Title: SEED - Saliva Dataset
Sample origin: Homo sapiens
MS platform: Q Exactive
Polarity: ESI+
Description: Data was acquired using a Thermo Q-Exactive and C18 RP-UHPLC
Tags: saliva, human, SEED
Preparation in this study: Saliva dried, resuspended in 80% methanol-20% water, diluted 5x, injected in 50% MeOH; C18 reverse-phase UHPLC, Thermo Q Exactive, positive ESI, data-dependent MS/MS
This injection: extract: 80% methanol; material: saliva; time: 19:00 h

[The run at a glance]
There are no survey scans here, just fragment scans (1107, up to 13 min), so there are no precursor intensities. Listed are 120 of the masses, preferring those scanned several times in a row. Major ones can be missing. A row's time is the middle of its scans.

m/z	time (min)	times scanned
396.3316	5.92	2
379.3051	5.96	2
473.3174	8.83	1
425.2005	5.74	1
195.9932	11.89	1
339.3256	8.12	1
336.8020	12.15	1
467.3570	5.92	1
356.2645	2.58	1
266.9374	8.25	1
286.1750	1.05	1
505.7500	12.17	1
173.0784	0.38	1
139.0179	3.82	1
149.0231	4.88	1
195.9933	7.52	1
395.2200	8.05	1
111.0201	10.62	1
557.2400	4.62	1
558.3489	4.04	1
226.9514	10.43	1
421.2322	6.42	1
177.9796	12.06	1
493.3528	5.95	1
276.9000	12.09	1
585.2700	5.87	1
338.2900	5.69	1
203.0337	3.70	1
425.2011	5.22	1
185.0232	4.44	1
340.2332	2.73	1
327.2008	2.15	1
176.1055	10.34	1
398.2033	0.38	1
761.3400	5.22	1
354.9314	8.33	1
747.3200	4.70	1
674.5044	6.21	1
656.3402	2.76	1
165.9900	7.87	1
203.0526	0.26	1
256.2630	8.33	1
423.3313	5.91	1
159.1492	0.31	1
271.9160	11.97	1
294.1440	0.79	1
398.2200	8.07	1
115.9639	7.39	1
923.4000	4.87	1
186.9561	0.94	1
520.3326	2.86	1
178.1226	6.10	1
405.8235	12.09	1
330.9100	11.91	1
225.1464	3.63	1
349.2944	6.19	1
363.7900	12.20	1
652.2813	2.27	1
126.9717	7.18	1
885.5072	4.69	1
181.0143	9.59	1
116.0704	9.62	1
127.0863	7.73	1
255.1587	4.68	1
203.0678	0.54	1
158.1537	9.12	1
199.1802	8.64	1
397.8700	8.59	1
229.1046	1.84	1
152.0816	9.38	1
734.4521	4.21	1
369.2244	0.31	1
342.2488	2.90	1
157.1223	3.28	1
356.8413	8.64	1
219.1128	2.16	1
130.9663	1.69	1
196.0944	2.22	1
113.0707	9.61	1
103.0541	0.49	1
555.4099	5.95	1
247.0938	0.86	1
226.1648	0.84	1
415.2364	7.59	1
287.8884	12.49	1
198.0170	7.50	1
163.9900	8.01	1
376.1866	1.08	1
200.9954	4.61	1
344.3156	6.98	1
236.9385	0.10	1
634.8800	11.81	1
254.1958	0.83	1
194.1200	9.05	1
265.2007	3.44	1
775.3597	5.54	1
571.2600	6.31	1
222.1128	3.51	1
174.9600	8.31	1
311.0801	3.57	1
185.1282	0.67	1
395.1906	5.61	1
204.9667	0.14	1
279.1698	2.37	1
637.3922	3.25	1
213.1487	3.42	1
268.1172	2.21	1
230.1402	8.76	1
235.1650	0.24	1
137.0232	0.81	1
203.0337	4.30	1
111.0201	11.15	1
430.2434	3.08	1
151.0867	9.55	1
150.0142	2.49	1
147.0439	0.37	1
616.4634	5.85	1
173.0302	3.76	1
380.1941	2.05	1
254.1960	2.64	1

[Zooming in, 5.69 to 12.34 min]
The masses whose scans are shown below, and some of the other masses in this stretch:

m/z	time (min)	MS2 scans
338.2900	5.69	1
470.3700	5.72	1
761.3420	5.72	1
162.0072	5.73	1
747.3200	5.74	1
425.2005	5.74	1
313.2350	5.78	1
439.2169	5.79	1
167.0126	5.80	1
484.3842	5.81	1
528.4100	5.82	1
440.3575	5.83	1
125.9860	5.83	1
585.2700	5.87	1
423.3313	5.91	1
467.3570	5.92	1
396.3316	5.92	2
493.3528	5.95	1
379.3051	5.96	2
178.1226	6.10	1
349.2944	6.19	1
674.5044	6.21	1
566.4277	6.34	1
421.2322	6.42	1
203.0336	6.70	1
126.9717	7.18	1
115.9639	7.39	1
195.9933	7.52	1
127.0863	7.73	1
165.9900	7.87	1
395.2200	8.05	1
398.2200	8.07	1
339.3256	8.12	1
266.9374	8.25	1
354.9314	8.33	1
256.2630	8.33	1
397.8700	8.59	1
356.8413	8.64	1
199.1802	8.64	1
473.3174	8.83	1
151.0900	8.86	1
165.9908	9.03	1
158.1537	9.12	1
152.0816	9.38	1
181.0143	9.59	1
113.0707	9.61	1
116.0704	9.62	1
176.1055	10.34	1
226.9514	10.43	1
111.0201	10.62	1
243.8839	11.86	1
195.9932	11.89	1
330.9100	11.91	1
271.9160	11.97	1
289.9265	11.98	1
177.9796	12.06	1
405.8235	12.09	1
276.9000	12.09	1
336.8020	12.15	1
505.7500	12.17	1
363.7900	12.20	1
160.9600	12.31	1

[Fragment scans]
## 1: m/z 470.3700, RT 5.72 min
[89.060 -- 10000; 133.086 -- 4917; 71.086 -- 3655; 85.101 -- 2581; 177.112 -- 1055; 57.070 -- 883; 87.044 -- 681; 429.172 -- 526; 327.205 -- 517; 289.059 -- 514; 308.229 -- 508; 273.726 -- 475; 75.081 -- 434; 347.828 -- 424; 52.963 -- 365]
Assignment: [M+NH4]+ of C23H48O8; a weak lead is CCCCCCCCCOCCOCCOCCOCCOCCOCCOCCO or something close to it. Estimated probability 0.52. Likely class: Organooxygen compounds.
Ranked candidates for C23H48O8 [M+NH4]+: 41% CCCCCCCCCOCCOCCOCCOCCOCCOCCOCCO | 3% CCC(C)CCCCCOCCOCCOCCOCCOCCOCCOCCO (in silico) | 3% CC(C)CCCCCCOCCOCCOCCOCCOCCOCCOCCO (in silico) | 53% something else
Peak formulas, by exact mass: m/z 177.112 C8H17O4+ | m/z 133.086 C6H13O3+ | m/z 89.060 C4H9O2+ | m/z 87.044 C4H7O2+ | m/z 85.101 C6H13+ | m/z 75.081 C4H11O+ | m/z 71.086 C5H11+ | m/z 57.070 C4H9+

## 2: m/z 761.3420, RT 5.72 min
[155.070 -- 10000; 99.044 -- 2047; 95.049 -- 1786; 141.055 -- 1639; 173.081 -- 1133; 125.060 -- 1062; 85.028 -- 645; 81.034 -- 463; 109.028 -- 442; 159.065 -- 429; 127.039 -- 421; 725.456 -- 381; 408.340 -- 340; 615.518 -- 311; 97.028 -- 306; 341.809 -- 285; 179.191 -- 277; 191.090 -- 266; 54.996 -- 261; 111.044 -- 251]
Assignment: Low-mass fragments fit 155.070 C8H11O3+, 141.055 C7H9O3+, 125.060 C7H9O2+, 95.049 C6H7O+, 85.028 C4H5O2+.

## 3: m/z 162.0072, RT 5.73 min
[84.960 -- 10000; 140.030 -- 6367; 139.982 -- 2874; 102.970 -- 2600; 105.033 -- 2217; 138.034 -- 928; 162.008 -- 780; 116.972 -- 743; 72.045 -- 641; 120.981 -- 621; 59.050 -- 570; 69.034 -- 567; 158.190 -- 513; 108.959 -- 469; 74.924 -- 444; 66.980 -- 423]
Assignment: Likely inorganic or metal-containing ion. Estimated probability 0.80.

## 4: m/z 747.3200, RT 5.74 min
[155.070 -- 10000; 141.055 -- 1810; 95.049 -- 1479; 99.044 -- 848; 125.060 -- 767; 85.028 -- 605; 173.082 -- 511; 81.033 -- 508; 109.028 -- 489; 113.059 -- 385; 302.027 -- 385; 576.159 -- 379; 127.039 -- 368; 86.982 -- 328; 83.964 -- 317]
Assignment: Ranked ion formulas (unconfirmed): C38H51O15+, score 0.66. Top candidate: [M+H]+ of C38H50O15. If C38H51O15+: peaks explained: 173.082 C8H13O4+, 155.070 C8H11O3+, 141.055 C7H9O3+, 125.060 C7H9O2+, 109.028 C6H5O2+, 99.044 C5H7O2+, 95.049 C6H7O+, 85.028 C4H5O2+, 81.033 C5H5O+.

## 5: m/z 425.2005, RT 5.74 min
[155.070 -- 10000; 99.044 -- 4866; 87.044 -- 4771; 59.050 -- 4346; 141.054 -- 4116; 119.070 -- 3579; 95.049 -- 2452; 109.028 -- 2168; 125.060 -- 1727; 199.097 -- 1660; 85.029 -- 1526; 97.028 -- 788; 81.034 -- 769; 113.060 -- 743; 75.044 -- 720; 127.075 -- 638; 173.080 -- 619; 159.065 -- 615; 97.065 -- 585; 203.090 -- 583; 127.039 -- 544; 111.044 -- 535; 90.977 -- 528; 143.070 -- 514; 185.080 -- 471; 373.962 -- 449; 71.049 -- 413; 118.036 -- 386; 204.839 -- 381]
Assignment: Ion formula probably C18H33O11+. Estimated probability 0.71.
Peak formulas, by exact mass: m/z 199.097 C10H15O4+ | m/z 185.080 C9H13O4+ | m/z 173.080 C8H13O4+ | m/z 159.065 C7H11O4+ | m/z 155.070 C8H11O3+ | m/z 143.070 C7H11O3+ | m/z 141.054 C7H9O3+ | m/z 127.075 C7H11O2+ | m/z 127.039 C6H7O3+ | m/z 125.060 C7H9O2+ | m/z 119.070 C5H11O3+ | m/z 113.060 C6H9O2+ | m/z 111.044 C6H7O2+ | m/z 109.028 C6H5O2+ | m/z 99.044 C5H7O2+ | m/z 97.065 C6H9O+ | m/z 97.028 C5H5O2+ | m/z 95.049 C6H7O+ | m/z 87.044 C4H7O2+ | m/z 85.029 C4H5O2+ | m/z 81.034 C5H5O+ | m/z 75.044 C3H7O2+ | m/z 71.049 C4H7O+ | m/z 59.050 C3H7O+

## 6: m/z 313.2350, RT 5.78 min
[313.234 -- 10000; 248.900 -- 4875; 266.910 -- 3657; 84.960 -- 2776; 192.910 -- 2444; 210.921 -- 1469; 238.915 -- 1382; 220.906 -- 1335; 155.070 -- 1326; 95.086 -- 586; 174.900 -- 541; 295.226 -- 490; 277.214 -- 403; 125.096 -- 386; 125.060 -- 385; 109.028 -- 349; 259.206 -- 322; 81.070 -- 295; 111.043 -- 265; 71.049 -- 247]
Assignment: Composition C16H34NaO4+; not identified further. This ion alone may not settle the call. Much of the strong signal is not assigned to this ion.

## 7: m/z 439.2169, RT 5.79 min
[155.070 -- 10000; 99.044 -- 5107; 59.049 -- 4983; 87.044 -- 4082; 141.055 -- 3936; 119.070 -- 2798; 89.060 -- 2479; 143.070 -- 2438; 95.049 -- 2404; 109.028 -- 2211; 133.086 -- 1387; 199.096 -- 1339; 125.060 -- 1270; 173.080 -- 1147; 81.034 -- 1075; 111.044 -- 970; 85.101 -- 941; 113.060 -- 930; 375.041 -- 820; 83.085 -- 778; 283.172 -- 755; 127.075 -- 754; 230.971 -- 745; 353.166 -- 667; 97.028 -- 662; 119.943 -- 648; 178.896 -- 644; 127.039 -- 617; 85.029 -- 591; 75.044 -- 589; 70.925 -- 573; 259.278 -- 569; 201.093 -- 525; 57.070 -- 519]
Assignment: Ion formula probably C19H35O11+. Estimated probability 0.81.
Peak formulas, by exact mass: m/z 199.096 C10H15O4+ | m/z 173.080 C8H13O4+ | m/z 155.070 C8H11O3+ | m/z 143.070 C7H11O3+ | m/z 141.055 C7H9O3+ | m/z 133.086 C6H13O3+ | m/z 127.075 C7H11O2+ | m/z 127.039 C6H7O3+ | m/z 125.060 C7H9O2+ | m/z 119.070 C5H11O3+ | m/z 113.060 C6H9O2+ | m/z 111.044 C6H7O2+ | m/z 109.028 C6H5O2+ | m/z 99.044 C5H7O2+ | m/z 97.028 C5H5O2+ | m/z 95.049 C6H7O+ | m/z 89.060 C4H9O2+ | m/z 87.044 C4H7O2+ | m/z 85.101 C6H13+ | m/z 85.029 C4H5O2+ | m/z 83.085 C6H11+ | m/z 81.034 C5H5O+ | m/z 75.044 C3H7O2+ | m/z 59.049 C3H7O+ | m/z 57.070 C4H9+

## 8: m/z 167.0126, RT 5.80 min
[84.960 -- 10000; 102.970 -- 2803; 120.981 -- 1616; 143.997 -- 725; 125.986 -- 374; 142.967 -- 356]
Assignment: Likely inorganic or metal-containing ion. Estimated probability 0.80.

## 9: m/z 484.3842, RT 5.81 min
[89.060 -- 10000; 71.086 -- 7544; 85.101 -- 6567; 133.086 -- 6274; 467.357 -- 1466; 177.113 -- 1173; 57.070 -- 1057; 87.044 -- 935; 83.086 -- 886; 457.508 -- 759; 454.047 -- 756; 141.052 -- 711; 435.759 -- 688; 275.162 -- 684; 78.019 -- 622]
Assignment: [M+NH4]+ of C24H50O8; a weak lead is CCCCCCCCCCOCCOCCOCCOCCOCCOCCOCCO or something close to it. Estimated probability 0.65. Likely class: Organooxygen compounds.
Peak formulas, by exact mass: m/z 467.357 C24H51O8+ loss of NH3 | m/z 177.113 C8H17O4+ | m/z 133.086 C6H13O3+ | m/z 89.060 C4H9O2+ | m/z 87.044 C4H7O2+ | m/z 85.101 C6H13+ | m/z 83.086 C6H11+ | m/z 71.086 C5H11+ | m/z 57.070 C4H9+

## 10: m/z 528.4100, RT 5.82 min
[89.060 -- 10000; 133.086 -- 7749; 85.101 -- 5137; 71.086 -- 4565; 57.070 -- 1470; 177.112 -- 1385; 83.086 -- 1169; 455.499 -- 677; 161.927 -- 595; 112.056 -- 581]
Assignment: [M+NH4]+ of C26H54O9; a weak lead is CCCCCCCCCCOCCOCCOCCOCCOCCOCCOCCOCCO or something close to it. Estimated probability 0.70. Likely class: Organooxygen compounds.
Peak formulas, by exact mass: m/z 177.112 C8H17O4+ | m/z 133.086 C6H13O3+ | m/z 89.060 C4H9O2+ | m/z 85.101 C6H13+ | m/z 83.086 C6H11+ | m/z 71.086 C5H11+ | m/z 57.070 C4H9+

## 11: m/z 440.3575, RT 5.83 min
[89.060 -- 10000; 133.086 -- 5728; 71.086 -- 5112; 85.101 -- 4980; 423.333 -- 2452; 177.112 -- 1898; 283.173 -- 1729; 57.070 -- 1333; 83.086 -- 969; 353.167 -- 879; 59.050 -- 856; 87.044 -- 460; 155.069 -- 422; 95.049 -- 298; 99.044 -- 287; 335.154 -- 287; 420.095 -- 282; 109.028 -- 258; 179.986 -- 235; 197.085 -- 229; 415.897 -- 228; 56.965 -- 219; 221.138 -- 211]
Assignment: [M+NH4]+ of C22H46O7; a weak lead is CCCCCCCCCCOCCOCCOCCOCCOCCOCCO or something close to it. Estimated probability 0.62. Likely class: Organooxygen compounds.
Peak formulas, by exact mass: m/z 423.333 C22H47O7+ loss of NH3 | m/z 177.112 C8H17O4+ | m/z 155.069 C8H11O3+ | m/z 133.086 C6H13O3+ | m/z 89.060 C4H9O2+ | m/z 87.044 C4H7O2+ | m/z 85.101 C6H13+ | m/z 83.086 C6H11+ | m/z 71.086 C5H11+ | m/z 59.050 C3H7O+ | m/z 57.070 C4H9+

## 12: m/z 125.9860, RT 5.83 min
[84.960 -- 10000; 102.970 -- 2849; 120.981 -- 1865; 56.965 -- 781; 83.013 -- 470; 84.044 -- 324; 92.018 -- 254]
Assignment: Probably not a sample metabolite as such: calcium adduct ion, CaC3H4NO2+. Estimated probability 0.65.

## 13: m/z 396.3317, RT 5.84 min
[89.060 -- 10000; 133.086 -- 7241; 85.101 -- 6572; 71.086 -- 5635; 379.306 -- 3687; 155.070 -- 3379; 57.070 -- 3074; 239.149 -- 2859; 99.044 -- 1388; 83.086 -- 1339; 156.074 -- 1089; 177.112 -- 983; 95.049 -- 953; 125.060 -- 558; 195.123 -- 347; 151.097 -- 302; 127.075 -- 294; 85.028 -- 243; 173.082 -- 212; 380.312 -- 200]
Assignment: [M+NH4]+ of C20H42O6; a weak lead is 2-[2-[2-[2-(2-decoxyethoxy)ethoxy]ethoxy]ethoxy]ethanol, CCCCCCCCCCOCCOCCOCCOCCOCCO or something close to it. Estimated probability 0.50. Likely class: Organooxygen compounds.
Peak formulas, by exact mass: m/z 379.306 C20H43O6+ loss of NH3 | m/z 239.149 C10H23O6+ loss of C10H23N | m/z 177.112 C8H17O4+ | m/z 155.070 C8H11O3+ | m/z 133.086 C6H13O3+ | m/z 125.060 C7H9O2+ | m/z 99.044 C5H7O2+ | m/z 95.049 C6H7O+ | m/z 89.060 C4H9O2+ | m/z 85.101 C6H13+ | m/z 83.086 C6H11+ | m/z 71.086 C5H11+ | m/z 57.070 C4H9+

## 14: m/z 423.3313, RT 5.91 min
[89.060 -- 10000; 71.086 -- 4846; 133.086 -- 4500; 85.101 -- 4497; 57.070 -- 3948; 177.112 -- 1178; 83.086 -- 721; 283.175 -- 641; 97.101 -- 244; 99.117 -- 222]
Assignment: Comes out with scan 11, and the two masses fit one molecule, C22H46O7, as [M+NH4]+ there and [M+H]+ here. [M+H]+ of C22H46O7; a weak lead is CCCCCCCCCCOCCOCCOCCOCCOCCOCCO or something close to it. Estimated probability 0.60.
Peak formulas, by exact mass: m/z 283.175 C12H27O7+ loss of C10H20 | m/z 177.112 C8H17O4+ | m/z 133.086 C6H13O3+ | m/z 89.060 C4H9O2+ | m/z 85.101 C6H13+ | m/z 83.086 C6H11+ | m/z 71.086 C5H11+ | m/z 57.070 C4H9+

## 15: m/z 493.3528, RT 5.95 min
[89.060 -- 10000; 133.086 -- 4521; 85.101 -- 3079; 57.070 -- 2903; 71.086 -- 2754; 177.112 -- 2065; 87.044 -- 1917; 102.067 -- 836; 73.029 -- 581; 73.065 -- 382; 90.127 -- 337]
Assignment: Ranked ion formulas (unconfirmed): C29H49O6+, score 0.87. Top candidate: [M+H]+ of C29H48O6. If C29H49O6+: assigned product ions: 87.044 C4H7O2+, 85.101 C6H13+, 73.029 C3H5O2+, 71.086 C5H11+, 57.070 C4H9+.

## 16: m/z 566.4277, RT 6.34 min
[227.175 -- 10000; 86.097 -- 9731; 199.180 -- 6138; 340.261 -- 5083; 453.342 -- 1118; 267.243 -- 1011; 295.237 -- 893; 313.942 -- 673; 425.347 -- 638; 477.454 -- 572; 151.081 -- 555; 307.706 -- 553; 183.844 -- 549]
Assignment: Ion C30H56N5O5+, likely [M+H]+ of C30H55N5O5; structure open. Estimated probability 0.96. Likely class: Carboxylic acids and derivatives.
Ranked candidates for C30H55N5O5 [M+H]+: 19% CC(C)CC1NC(=O)C(CC(C)C)NC(=O)C(CC(C)C)NC(=O)C(CC(C)C)NC(=O)C(CC(C)C)NC1=O | 13% Viscumamide, CCC(C)C1NC(=O)C(CC(C)C)NC(=O)C(C(C)CC)NC(=O)C(CC(C)C)NC(=O)C(CC(C)C)NC1=O | 7% Clavatustide C, CCC(C)C1NC(=O)C(CC(C)C)NC(=O)C(CC(C)C)NC(=O)C(CC(C)C)NC(=O)C(C(C)CC)NC1=O | 7% Cyclo-(L-Ile-Leu-Leu-Leu-Leu), CCC(C)C1NC(=O)C(CC(C)C)NC(=O)C(CC(C)C)NC(=O)C(CC(C)C)NC(=O)C(CC(C)C)NC1=O | 54% something else
Peak formulas, by exact mass: m/z 453.342 C24H45N4O4+ loss of C6H11NO | m/z 425.347 C23H45N4O3+ loss of C7H11NO2 | m/z 295.237 C17H31N2O2+ | m/z 267.243 C16H31N2O+ | m/z 227.175 C12H23N2O2+ | m/z 199.180 C11H23N2O+ | m/z 86.097 C5H12N+

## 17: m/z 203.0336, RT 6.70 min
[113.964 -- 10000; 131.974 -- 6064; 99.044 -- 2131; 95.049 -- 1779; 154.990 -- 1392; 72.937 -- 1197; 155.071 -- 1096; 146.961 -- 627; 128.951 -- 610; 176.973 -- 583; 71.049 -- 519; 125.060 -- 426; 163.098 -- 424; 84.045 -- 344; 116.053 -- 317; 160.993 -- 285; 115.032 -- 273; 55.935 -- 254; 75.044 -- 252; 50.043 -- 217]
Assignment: Likely inorganic or metal-containing ion. Estimated probability 0.80.

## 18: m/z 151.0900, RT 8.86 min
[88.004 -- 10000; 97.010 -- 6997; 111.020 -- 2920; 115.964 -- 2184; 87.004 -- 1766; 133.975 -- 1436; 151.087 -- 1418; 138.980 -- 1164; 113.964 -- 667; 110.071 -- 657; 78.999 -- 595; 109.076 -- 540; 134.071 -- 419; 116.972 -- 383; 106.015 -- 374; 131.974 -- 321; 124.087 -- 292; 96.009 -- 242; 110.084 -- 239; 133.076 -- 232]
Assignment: Unknown.

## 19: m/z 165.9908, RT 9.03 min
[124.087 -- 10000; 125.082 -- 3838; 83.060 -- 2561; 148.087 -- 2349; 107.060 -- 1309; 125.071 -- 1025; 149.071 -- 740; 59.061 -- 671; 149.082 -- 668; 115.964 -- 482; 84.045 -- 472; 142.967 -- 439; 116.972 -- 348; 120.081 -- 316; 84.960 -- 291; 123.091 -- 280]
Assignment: Unknown.

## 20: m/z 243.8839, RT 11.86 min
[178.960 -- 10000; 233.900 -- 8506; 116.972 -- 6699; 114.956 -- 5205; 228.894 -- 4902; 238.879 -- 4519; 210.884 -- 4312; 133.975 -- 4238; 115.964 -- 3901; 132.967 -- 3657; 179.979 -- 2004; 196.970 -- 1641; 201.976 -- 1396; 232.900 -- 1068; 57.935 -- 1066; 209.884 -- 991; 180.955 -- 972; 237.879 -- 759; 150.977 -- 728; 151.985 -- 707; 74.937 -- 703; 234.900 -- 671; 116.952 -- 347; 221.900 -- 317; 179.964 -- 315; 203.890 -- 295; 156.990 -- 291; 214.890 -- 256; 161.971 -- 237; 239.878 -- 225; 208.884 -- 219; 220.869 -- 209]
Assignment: Likely inorganic or metal-containing ion. Estimated probability 0.80.

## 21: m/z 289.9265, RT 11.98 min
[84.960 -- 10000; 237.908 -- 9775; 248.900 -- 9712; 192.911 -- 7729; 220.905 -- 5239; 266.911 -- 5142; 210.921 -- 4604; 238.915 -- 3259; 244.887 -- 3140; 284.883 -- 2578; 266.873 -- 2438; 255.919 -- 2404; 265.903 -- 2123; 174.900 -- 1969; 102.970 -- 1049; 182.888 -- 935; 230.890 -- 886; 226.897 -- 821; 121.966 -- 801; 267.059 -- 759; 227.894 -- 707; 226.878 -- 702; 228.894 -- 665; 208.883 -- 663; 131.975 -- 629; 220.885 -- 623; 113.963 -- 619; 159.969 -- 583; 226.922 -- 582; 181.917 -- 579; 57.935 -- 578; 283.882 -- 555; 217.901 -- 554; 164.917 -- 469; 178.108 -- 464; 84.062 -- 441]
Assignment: Likely inorganic or metal-containing ion. Estimated probability 0.80.

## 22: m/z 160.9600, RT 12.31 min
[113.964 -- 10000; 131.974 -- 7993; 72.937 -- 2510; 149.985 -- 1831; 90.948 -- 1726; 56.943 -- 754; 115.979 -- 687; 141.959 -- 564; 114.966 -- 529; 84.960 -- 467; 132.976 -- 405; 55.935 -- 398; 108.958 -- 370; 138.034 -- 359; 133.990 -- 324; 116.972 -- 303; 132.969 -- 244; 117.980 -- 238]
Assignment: Likely inorganic or metal-containing ion. Estimated probability 0.80.

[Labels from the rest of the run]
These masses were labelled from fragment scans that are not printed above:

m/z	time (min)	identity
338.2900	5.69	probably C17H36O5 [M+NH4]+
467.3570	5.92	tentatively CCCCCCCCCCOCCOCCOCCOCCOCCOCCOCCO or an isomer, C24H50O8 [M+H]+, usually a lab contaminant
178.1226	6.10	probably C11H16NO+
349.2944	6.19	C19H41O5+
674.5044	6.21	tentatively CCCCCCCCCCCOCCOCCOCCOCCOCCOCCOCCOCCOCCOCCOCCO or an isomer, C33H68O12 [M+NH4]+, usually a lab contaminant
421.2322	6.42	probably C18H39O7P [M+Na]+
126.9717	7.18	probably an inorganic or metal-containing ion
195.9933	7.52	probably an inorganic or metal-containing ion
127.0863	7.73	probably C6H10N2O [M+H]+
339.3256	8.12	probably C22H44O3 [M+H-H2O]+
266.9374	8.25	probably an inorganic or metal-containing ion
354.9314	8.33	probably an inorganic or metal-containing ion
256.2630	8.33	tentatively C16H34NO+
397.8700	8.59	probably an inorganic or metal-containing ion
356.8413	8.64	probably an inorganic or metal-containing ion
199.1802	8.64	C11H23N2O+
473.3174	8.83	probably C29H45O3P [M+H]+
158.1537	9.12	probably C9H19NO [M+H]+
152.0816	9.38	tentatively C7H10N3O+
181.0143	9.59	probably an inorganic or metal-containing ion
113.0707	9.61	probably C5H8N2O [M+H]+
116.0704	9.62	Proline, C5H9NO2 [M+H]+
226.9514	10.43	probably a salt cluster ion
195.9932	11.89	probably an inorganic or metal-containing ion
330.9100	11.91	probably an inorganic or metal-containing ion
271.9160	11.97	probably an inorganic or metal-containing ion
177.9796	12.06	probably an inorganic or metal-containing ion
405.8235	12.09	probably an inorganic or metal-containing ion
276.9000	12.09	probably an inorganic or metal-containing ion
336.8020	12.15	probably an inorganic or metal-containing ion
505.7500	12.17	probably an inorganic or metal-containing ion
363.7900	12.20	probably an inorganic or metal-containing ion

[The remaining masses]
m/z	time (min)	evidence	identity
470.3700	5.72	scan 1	tentatively CCCCCCCCCOCCOCCOCCOCCOCCOCCOCCO or an isomer, C23H48O8 [M+NH4]+, usually a lab contaminant
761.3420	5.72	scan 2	unlabelled
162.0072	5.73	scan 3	probably an inorganic or metal-containing ion
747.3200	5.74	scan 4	unlabelled
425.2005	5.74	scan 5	tentatively C18H33O11+
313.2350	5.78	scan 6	probably C16H34NaO4+ (the spectrum may be mixed)
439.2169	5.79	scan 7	tentatively C19H35O11+
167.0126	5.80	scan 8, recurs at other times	probably an inorganic or metal-containing ion (perhaps background, or a peak's tail)
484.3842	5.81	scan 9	tentatively CCCCCCCCCCOCCOCCOCCOCCOCCOCCOCCO or an isomer, C24H50O8 [M+NH4]+, usually a lab contaminant
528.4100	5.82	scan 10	tentatively CCCCCCCCCCOCCOCCOCCOCCOCCOCCOCCOCCO or an isomer, C26H54O9 [M+NH4]+, usually a lab contaminant
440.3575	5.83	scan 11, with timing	probably [M+NH4]+ of the molecule that gives 423.3313 (tentatively CCCCCCCCCCOCCOCCOCCOCCOCCOCCO or an isomer), usually a lab contaminant
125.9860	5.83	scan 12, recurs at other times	probably a calcium adduct ion (perhaps background, or a peak's tail)
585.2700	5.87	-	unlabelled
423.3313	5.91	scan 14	tentatively CCCCCCCCCCOCCOCCOCCOCCOCCOCCO or an isomer, C22H46O7 [M+H]+, usually a lab contaminant
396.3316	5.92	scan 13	tentatively 2-[2-[2-[2-(2-decoxyethoxy)ethoxy]ethoxy]ethoxy]ethanol or an isomer, C20H42O6 [M+NH4]+, usually a lab contaminant
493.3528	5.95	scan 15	unlabelled
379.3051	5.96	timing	probably [M+H]+ of the molecule that gives 396.3316 (C20H42O6), usually a lab contaminant
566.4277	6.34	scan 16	probably C30H55N5O5 [M+H]+
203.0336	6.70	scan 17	probably an inorganic or metal-containing ion
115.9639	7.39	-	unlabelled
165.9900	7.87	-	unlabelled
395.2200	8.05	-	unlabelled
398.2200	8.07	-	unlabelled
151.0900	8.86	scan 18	unlabelled
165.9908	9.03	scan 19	unlabelled
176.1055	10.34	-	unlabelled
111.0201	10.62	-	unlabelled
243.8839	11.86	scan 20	probably an inorganic or metal-containing ion
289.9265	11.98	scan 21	probably an inorganic or metal-containing ion
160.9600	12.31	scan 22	probably an inorganic or metal-containing ion

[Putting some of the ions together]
- At 5.91 min, 2 masses probably come from one molecule, tentatively CCCCCCCCCCOCCOCCOCCOCCOCCOCCO or an isomer (C22H46O7), usually a lab contaminant: 423.3313 [M+H]+ and 440.3575 [M+NH4]+.
- At 5.92 min, 2 masses probably come from one molecule, tentatively 2-[2-[2-[2-(2-decoxyethoxy)ethoxy]ethoxy]ethoxy]ethanol or an isomer (C20H42O6), usually a lab contaminant: 396.3316 [M+NH4]+ and 379.3051 [M+H]+.